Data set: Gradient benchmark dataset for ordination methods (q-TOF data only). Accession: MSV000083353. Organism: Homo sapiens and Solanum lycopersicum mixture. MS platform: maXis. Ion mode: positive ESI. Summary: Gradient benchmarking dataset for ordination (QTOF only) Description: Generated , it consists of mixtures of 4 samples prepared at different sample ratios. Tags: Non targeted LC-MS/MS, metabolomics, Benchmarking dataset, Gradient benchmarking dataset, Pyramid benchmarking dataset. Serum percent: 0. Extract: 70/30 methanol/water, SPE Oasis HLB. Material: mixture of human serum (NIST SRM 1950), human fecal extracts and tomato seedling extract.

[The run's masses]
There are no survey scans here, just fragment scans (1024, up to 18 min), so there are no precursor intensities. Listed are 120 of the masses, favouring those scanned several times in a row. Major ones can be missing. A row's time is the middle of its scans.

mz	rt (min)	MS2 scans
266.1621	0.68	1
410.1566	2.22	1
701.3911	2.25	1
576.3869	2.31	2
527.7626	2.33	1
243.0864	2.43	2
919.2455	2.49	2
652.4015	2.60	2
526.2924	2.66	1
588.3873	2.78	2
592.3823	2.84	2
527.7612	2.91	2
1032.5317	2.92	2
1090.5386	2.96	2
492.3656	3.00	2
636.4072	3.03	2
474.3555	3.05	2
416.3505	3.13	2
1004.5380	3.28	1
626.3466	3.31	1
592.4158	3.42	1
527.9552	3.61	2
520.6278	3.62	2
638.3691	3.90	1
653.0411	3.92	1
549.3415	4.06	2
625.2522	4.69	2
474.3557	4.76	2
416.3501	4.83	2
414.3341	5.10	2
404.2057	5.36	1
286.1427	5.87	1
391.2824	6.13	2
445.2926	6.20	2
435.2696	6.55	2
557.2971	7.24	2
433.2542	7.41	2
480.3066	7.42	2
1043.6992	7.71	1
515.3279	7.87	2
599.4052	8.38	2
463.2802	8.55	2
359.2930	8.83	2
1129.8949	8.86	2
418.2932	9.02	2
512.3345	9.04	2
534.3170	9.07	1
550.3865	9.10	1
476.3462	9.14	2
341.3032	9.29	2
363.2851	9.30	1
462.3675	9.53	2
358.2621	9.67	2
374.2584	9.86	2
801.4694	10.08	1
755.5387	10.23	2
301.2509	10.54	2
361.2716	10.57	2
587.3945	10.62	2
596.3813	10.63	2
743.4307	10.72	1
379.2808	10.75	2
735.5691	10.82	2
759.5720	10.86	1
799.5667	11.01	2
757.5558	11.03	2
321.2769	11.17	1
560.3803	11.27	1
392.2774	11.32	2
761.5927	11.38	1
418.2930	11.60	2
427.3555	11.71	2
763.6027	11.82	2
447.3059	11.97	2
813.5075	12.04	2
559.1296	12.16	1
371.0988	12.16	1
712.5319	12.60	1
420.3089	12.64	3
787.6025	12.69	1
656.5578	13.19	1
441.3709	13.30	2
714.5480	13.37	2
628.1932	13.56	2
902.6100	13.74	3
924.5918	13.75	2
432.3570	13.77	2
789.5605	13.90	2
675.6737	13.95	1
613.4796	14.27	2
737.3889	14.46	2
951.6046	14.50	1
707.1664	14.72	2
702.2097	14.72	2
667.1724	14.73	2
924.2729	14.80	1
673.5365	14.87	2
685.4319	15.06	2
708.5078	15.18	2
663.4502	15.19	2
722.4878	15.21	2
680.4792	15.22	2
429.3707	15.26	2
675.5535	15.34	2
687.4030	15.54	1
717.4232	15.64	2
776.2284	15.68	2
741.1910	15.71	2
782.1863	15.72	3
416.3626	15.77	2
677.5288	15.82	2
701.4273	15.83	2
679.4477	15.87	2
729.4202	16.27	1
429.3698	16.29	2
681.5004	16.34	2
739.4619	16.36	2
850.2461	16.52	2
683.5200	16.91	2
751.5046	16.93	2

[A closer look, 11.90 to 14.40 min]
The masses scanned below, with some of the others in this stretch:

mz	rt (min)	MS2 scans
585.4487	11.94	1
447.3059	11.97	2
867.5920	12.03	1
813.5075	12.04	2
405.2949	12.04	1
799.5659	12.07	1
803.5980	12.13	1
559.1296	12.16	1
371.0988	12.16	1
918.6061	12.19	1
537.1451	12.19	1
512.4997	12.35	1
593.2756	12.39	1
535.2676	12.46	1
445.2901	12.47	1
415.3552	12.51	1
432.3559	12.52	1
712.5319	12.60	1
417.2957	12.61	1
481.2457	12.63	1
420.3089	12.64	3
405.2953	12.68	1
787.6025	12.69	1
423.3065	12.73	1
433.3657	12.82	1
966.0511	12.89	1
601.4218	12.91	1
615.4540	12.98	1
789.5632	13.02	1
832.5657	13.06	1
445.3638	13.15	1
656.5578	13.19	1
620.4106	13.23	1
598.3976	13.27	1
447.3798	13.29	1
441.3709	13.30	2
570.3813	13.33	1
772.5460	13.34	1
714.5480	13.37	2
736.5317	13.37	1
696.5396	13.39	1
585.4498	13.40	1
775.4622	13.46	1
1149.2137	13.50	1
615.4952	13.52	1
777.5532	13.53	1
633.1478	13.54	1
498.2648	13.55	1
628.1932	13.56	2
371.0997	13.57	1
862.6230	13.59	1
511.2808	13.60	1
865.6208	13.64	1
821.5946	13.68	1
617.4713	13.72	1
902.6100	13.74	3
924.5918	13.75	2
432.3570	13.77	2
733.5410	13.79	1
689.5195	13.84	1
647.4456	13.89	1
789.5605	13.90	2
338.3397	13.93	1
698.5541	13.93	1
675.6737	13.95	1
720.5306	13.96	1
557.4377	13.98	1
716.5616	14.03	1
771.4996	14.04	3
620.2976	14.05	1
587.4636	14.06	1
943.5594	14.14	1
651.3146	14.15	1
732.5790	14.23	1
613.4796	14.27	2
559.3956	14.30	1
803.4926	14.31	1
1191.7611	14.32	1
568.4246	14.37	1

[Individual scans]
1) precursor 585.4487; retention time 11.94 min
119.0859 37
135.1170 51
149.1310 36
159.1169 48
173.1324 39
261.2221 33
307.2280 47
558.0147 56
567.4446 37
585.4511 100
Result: Ion formula C37H61O5+; adduct and structure open. This scan alone may not settle the call.

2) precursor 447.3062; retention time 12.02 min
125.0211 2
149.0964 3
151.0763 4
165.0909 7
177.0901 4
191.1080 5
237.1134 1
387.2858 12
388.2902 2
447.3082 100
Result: Ion formula probably C25H44NaO5+. This ion alone may not settle the call.
Fragment ions: 125.0211 = C4H6NaO3+; 149.0964 = C10H13O+; 165.0909 = C10H13O2+; 177.0901 = C11H13O2+; 387.2858 = C23H40NaO3+; 447.3082 = precursor

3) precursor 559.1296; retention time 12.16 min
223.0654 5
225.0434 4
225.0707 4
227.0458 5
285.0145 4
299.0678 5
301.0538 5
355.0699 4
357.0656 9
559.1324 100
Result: Reads as siloxane background ion. This scan alone may not settle the call.

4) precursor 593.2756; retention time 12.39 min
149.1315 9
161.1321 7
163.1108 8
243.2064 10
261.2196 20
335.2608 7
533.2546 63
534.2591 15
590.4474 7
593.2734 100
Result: Fragments with one fitting formula: 161.1321 C12H17+.

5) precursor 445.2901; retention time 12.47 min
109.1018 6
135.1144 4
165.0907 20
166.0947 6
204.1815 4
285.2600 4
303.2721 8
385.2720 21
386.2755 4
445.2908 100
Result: Ion formula probably C25H42NaO5+.
Fragment ions: 109.1018 = C8H13+; 165.0907 = C10H13O2+; 445.2908 = precursor

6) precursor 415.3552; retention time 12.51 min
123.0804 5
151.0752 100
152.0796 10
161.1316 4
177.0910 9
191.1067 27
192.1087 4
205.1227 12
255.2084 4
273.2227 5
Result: Ion formula probably C28H47O2+.
Structure candidates for C28H46O2 [M+H]+, most likely first: CC(C)=CCCC(C)CCCC(C)CCCC1(C)CCc2cc(O)c(C)c(C)c2O1 24%; CC(C)=CCCC(C)CCCC(C)CCCC1(C)CCc2c(C)c(O)cc(C)c2O1 13%; something else 63%
Fragment ions: 123.0804 = C8H11O+; 151.0752 = C9H11O2+; 177.0910 = C11H13O2+; 191.1067 = C12H15O2+; 205.1227 = C13H17O2+

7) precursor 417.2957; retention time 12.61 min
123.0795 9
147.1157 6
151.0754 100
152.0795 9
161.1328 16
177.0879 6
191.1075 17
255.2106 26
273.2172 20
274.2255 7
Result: Fragments with one fitting formula: 161.1328 C12H17+, 151.0754 C9H11O2+.

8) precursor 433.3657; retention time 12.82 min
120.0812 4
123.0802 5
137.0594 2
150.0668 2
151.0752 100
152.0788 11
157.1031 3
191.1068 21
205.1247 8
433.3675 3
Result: Tentative formulas, best first: C28H49O3+, score 0.76. If right, neutral C28H48O3, [M+H]+. Assuming C28H49O3+: peaks explained: 191.1068 C12H15O2+, 151.0752 C9H11O2+, 123.0802 C8H11O+.

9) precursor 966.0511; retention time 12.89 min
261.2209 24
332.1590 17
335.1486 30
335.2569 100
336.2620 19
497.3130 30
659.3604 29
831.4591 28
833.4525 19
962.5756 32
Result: Unassigned.

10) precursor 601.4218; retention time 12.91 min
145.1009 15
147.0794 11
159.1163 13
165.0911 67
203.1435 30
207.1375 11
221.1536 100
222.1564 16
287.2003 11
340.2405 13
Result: Ion formula probably C40H57O4+.
Fragment ions: 145.1009 = C11H13+; 147.0794 = C10H11O+; 159.1163 = C12H15+; 165.0911 = C10H13O2+; 203.1435 = C14H19O+; 207.1375 = C13H19O2+; 221.1536 = C14H21O2+; 287.2003 = C19H27O2+

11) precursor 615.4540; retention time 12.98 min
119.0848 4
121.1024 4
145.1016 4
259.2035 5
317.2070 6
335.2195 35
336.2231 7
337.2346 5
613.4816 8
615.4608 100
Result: Ion formula probably C36H64NaO6+. This scan alone may not settle the call.
Fragment ions: 119.0848 = C9H11+; 145.1016 = C11H13+; 259.2035 = C16H28NaO+; 317.2070 = C18H30NaO3+; 335.2195 = C18H32NaO4+; 337.2346 = C18H34NaO4+; 615.4608 = precursor

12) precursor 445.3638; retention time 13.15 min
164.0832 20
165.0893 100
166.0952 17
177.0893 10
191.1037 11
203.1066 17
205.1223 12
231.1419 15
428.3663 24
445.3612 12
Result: Ion formula C29H49O3+; adduct and structure open. This scan alone may not settle the call. Some main peaks are unassigned, so the spectrum may be mixed.

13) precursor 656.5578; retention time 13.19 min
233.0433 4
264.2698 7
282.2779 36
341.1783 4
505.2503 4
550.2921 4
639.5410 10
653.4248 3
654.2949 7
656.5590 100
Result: Ion formula probably C42H74NO4+.
Fragment ions: 282.2779 = C18H36NO+; 656.5590 = precursor

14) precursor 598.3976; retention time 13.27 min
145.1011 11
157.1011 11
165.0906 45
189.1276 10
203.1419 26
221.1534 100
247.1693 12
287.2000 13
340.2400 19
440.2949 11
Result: Fragments with one fitting formula: 157.1011 C12H13+, 145.1011 C11H13+.

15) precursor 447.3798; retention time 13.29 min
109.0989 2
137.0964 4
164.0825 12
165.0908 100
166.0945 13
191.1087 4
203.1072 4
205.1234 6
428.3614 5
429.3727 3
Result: Tentative formulas, best first: C29H51O3+, score 0.88. If right, neutral C29H50O3, [M+H]+. Assuming C29H51O3+: assigned product ions: 203.1072 C13H15O2+, 165.0908 C10H13O2+, 137.0964 C9H13O+.

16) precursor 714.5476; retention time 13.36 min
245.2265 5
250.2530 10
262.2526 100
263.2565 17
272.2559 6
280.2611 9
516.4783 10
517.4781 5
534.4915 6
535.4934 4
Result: C40H76NO9+; most likely C40H75NO9 as [M+H]+. No structure assigned. Class: Sphingolipids.
Fragment ions: 245.2265 = C18H29+; 250.2530 = C17H32N+; 262.2526 = C18H32N+; 516.4783 = C34H62NO2+

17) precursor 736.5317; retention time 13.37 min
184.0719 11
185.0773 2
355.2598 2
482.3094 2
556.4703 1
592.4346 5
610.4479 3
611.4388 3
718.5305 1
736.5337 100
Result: Elutes with scan 16, and the two masses fit one molecule, C40H75NO9, as [M+H]+ there and [M+Na]+ here. Going by this scan only: Precursor loses C6H12O6 to 556.4703.

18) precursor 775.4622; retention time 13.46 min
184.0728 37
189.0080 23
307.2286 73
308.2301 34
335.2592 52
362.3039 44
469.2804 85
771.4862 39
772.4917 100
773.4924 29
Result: Unknown.

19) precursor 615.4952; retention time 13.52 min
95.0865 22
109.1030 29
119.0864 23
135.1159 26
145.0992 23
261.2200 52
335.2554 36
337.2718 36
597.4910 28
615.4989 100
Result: Ion formula C39H67O5+; adduct and structure open. This scan alone may not settle the call.

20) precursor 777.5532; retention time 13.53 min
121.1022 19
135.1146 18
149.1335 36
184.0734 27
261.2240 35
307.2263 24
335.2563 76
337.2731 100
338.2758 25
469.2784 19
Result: No confident match or formula.

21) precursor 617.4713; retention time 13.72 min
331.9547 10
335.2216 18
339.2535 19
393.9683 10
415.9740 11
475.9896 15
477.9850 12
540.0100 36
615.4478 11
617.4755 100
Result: Ion formula probably C36H66NaO6+. This scan alone may not settle the call.

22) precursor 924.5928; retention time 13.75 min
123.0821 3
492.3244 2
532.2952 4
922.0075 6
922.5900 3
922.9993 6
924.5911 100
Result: Ion formula probably C50H87NO12P+. This scan alone may not settle the call.

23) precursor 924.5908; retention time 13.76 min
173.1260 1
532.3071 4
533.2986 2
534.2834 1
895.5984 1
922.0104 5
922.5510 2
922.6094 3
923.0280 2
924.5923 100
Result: Ion formula probably C50H87NO12P+. This scan alone may not settle the call.

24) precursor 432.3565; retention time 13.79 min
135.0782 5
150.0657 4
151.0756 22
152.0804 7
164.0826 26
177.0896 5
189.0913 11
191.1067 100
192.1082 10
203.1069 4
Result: Tentative formulas, best first: C26H46N3O2+, score 0.28. Fragments with one fitting formula: 151.0756 C9H11O2+.

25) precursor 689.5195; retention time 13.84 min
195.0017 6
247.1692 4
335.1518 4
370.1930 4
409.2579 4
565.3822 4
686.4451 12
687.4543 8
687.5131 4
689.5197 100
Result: Ion formula probably C37H74N2O7P+. This scan alone may not settle the call.

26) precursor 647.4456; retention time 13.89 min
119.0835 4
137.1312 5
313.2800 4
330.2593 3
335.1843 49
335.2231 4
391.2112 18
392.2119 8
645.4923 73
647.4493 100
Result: Ion formula probably C36H64NaO8+. This scan alone may not settle the call.

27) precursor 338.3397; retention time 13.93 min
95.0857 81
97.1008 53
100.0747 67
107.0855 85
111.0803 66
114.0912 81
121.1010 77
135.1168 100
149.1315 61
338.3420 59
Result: C22H44NO+; most likely C22H43NO as [M+H]+. No structure assigned. Class: Fatty Acyls.
Fragment ions: 95.0857 = C7H11+; 97.1008 = C7H13+; 100.0747 = C5H10NO+; 107.0855 = C8H11+; 111.0803 = C7H11O+; 114.0912 = C6H12NO+; 121.1010 = C9H13+; 135.1168 = C10H15+; 149.1315 = C11H17+; 338.3420 = precursor

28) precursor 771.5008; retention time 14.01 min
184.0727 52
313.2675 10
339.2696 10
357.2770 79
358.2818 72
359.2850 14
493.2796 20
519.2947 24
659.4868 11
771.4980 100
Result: Not annotated.

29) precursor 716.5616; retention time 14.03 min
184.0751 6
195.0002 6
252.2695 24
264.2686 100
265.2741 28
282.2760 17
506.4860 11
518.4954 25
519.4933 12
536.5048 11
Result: C40H78NO9+; most likely C40H77NO9 as [M+H]+. No structure assigned. This scan alone may not settle the call.
Fragment ions: 184.0751 = C12H10NO+; 264.2686 = C18H34N+; 519.4933 = C38H63+; 536.5048 = C34H66NO3+

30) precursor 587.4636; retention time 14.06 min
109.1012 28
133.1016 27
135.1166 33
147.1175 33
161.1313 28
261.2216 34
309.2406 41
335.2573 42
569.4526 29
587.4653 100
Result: Ion formula probably C37H63O5+.
Fragment ions: 109.1012 = C8H13+; 133.1016 = C10H13+; 135.1166 = C10H15+; 147.1175 = C11H15+; 161.1313 = C12H17+; 261.2216 = C18H29O+; 309.2406 = C19H33O3+; 335.2573 = C21H35O3+; 587.4653 = precursor

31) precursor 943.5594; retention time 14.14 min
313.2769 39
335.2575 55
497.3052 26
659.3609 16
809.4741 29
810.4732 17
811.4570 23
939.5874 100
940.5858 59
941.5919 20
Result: No confident match or formula.

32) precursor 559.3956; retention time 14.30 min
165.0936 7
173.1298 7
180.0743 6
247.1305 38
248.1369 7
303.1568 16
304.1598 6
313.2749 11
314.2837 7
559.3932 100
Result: Ion formula probably C32H56NaO6+.
Fragment ions: 247.1305 = C13H20NaO3+; 303.1568 = C16H24NaO4+; 559.3932 = precursor

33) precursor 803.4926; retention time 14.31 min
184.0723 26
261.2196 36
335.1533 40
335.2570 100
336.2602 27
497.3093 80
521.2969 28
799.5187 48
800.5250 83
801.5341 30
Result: Ion formula probably C44H77KO8P+. This ion alone may not settle the call.

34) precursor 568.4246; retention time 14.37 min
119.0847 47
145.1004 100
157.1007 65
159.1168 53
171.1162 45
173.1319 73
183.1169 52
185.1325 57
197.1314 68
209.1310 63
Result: Fragments with one fitting formula: 173.1319 C13H17+, 171.1162 C13H15+, 159.1168 C12H15+, 157.1007 C12H13+, 145.1004 C11H13+, 119.0847 C9H11+.

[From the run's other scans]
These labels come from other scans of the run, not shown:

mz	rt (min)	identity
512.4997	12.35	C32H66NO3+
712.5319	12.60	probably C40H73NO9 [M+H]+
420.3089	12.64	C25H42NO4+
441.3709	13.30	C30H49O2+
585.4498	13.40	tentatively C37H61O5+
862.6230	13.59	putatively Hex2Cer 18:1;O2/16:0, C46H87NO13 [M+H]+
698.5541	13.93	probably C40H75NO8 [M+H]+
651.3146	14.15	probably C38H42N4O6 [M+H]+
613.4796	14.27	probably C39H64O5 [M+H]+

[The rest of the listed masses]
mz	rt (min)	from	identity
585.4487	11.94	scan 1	probably C37H61O5+
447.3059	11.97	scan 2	tentatively C25H44NaO5+
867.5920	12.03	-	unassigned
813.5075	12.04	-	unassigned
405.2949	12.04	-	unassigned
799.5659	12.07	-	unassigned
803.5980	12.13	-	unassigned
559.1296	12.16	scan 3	probably a siloxane background ion
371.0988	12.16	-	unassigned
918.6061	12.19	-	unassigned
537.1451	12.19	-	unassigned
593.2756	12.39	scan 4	unassigned
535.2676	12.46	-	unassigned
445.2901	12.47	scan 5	tentatively C25H42NaO5+
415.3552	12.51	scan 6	tentatively C28H47O2+
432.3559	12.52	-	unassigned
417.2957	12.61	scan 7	unassigned
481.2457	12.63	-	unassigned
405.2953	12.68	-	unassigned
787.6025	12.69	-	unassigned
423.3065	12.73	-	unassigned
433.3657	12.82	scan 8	unassigned
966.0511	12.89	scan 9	unassigned
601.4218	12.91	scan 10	tentatively C40H57O4+
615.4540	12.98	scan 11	tentatively C36H64NaO6+
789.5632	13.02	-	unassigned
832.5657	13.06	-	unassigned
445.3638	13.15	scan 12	probably C29H49O3+ (the spectrum may be mixed)
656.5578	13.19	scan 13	tentatively C42H74NO4+
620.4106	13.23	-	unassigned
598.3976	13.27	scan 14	unassigned
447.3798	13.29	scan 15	unassigned
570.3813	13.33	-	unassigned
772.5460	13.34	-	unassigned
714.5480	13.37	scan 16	probably C40H75NO9 [M+H]+
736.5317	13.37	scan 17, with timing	probably [M+Na]+ of the molecule that gives 714.5480 (C40H75NO9)
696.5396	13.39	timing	probably [M+H-H2O]+ of the molecule that gives 714.5480 (C40H75NO9)
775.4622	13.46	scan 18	unassigned
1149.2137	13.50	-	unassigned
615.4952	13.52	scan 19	probably C39H67O5+
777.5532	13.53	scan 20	unassigned
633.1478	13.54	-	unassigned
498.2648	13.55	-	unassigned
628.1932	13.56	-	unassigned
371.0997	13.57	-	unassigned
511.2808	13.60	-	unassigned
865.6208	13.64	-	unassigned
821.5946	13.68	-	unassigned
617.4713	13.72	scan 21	tentatively C36H66NaO6+
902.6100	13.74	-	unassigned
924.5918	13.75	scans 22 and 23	tentatively C50H87NO12P+
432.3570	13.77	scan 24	unassigned
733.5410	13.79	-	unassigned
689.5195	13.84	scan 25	tentatively C37H74N2O7P+
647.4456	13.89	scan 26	tentatively C36H64NaO8+
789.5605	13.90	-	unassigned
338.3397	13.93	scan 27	probably C22H43NO [M+H]+
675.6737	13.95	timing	probably [2M+H]+ of the molecule that gives 338.3397 (C22H43NO)
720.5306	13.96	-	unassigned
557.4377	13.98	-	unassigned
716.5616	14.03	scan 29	probably C40H77NO9 [M+H]+
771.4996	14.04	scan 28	unassigned
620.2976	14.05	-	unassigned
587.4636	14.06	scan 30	tentatively C37H63O5+
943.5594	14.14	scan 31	unassigned
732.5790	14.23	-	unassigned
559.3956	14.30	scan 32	tentatively C32H56NaO6+
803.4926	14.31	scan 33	tentatively C44H77KO8P+
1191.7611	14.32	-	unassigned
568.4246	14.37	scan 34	unassigned

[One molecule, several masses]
- At 13.37 min, 3 masses probably come from one molecule, C40H75NO9: 714.5480 [M+H]+, 736.5317 [M+Na]+ and 696.5396 [M+H-H2O]+.
- At 13.93 min, 2 masses probably come from one molecule, C22H43NO: 338.3397 [M+H]+ and 675.6737 [2M+H]+.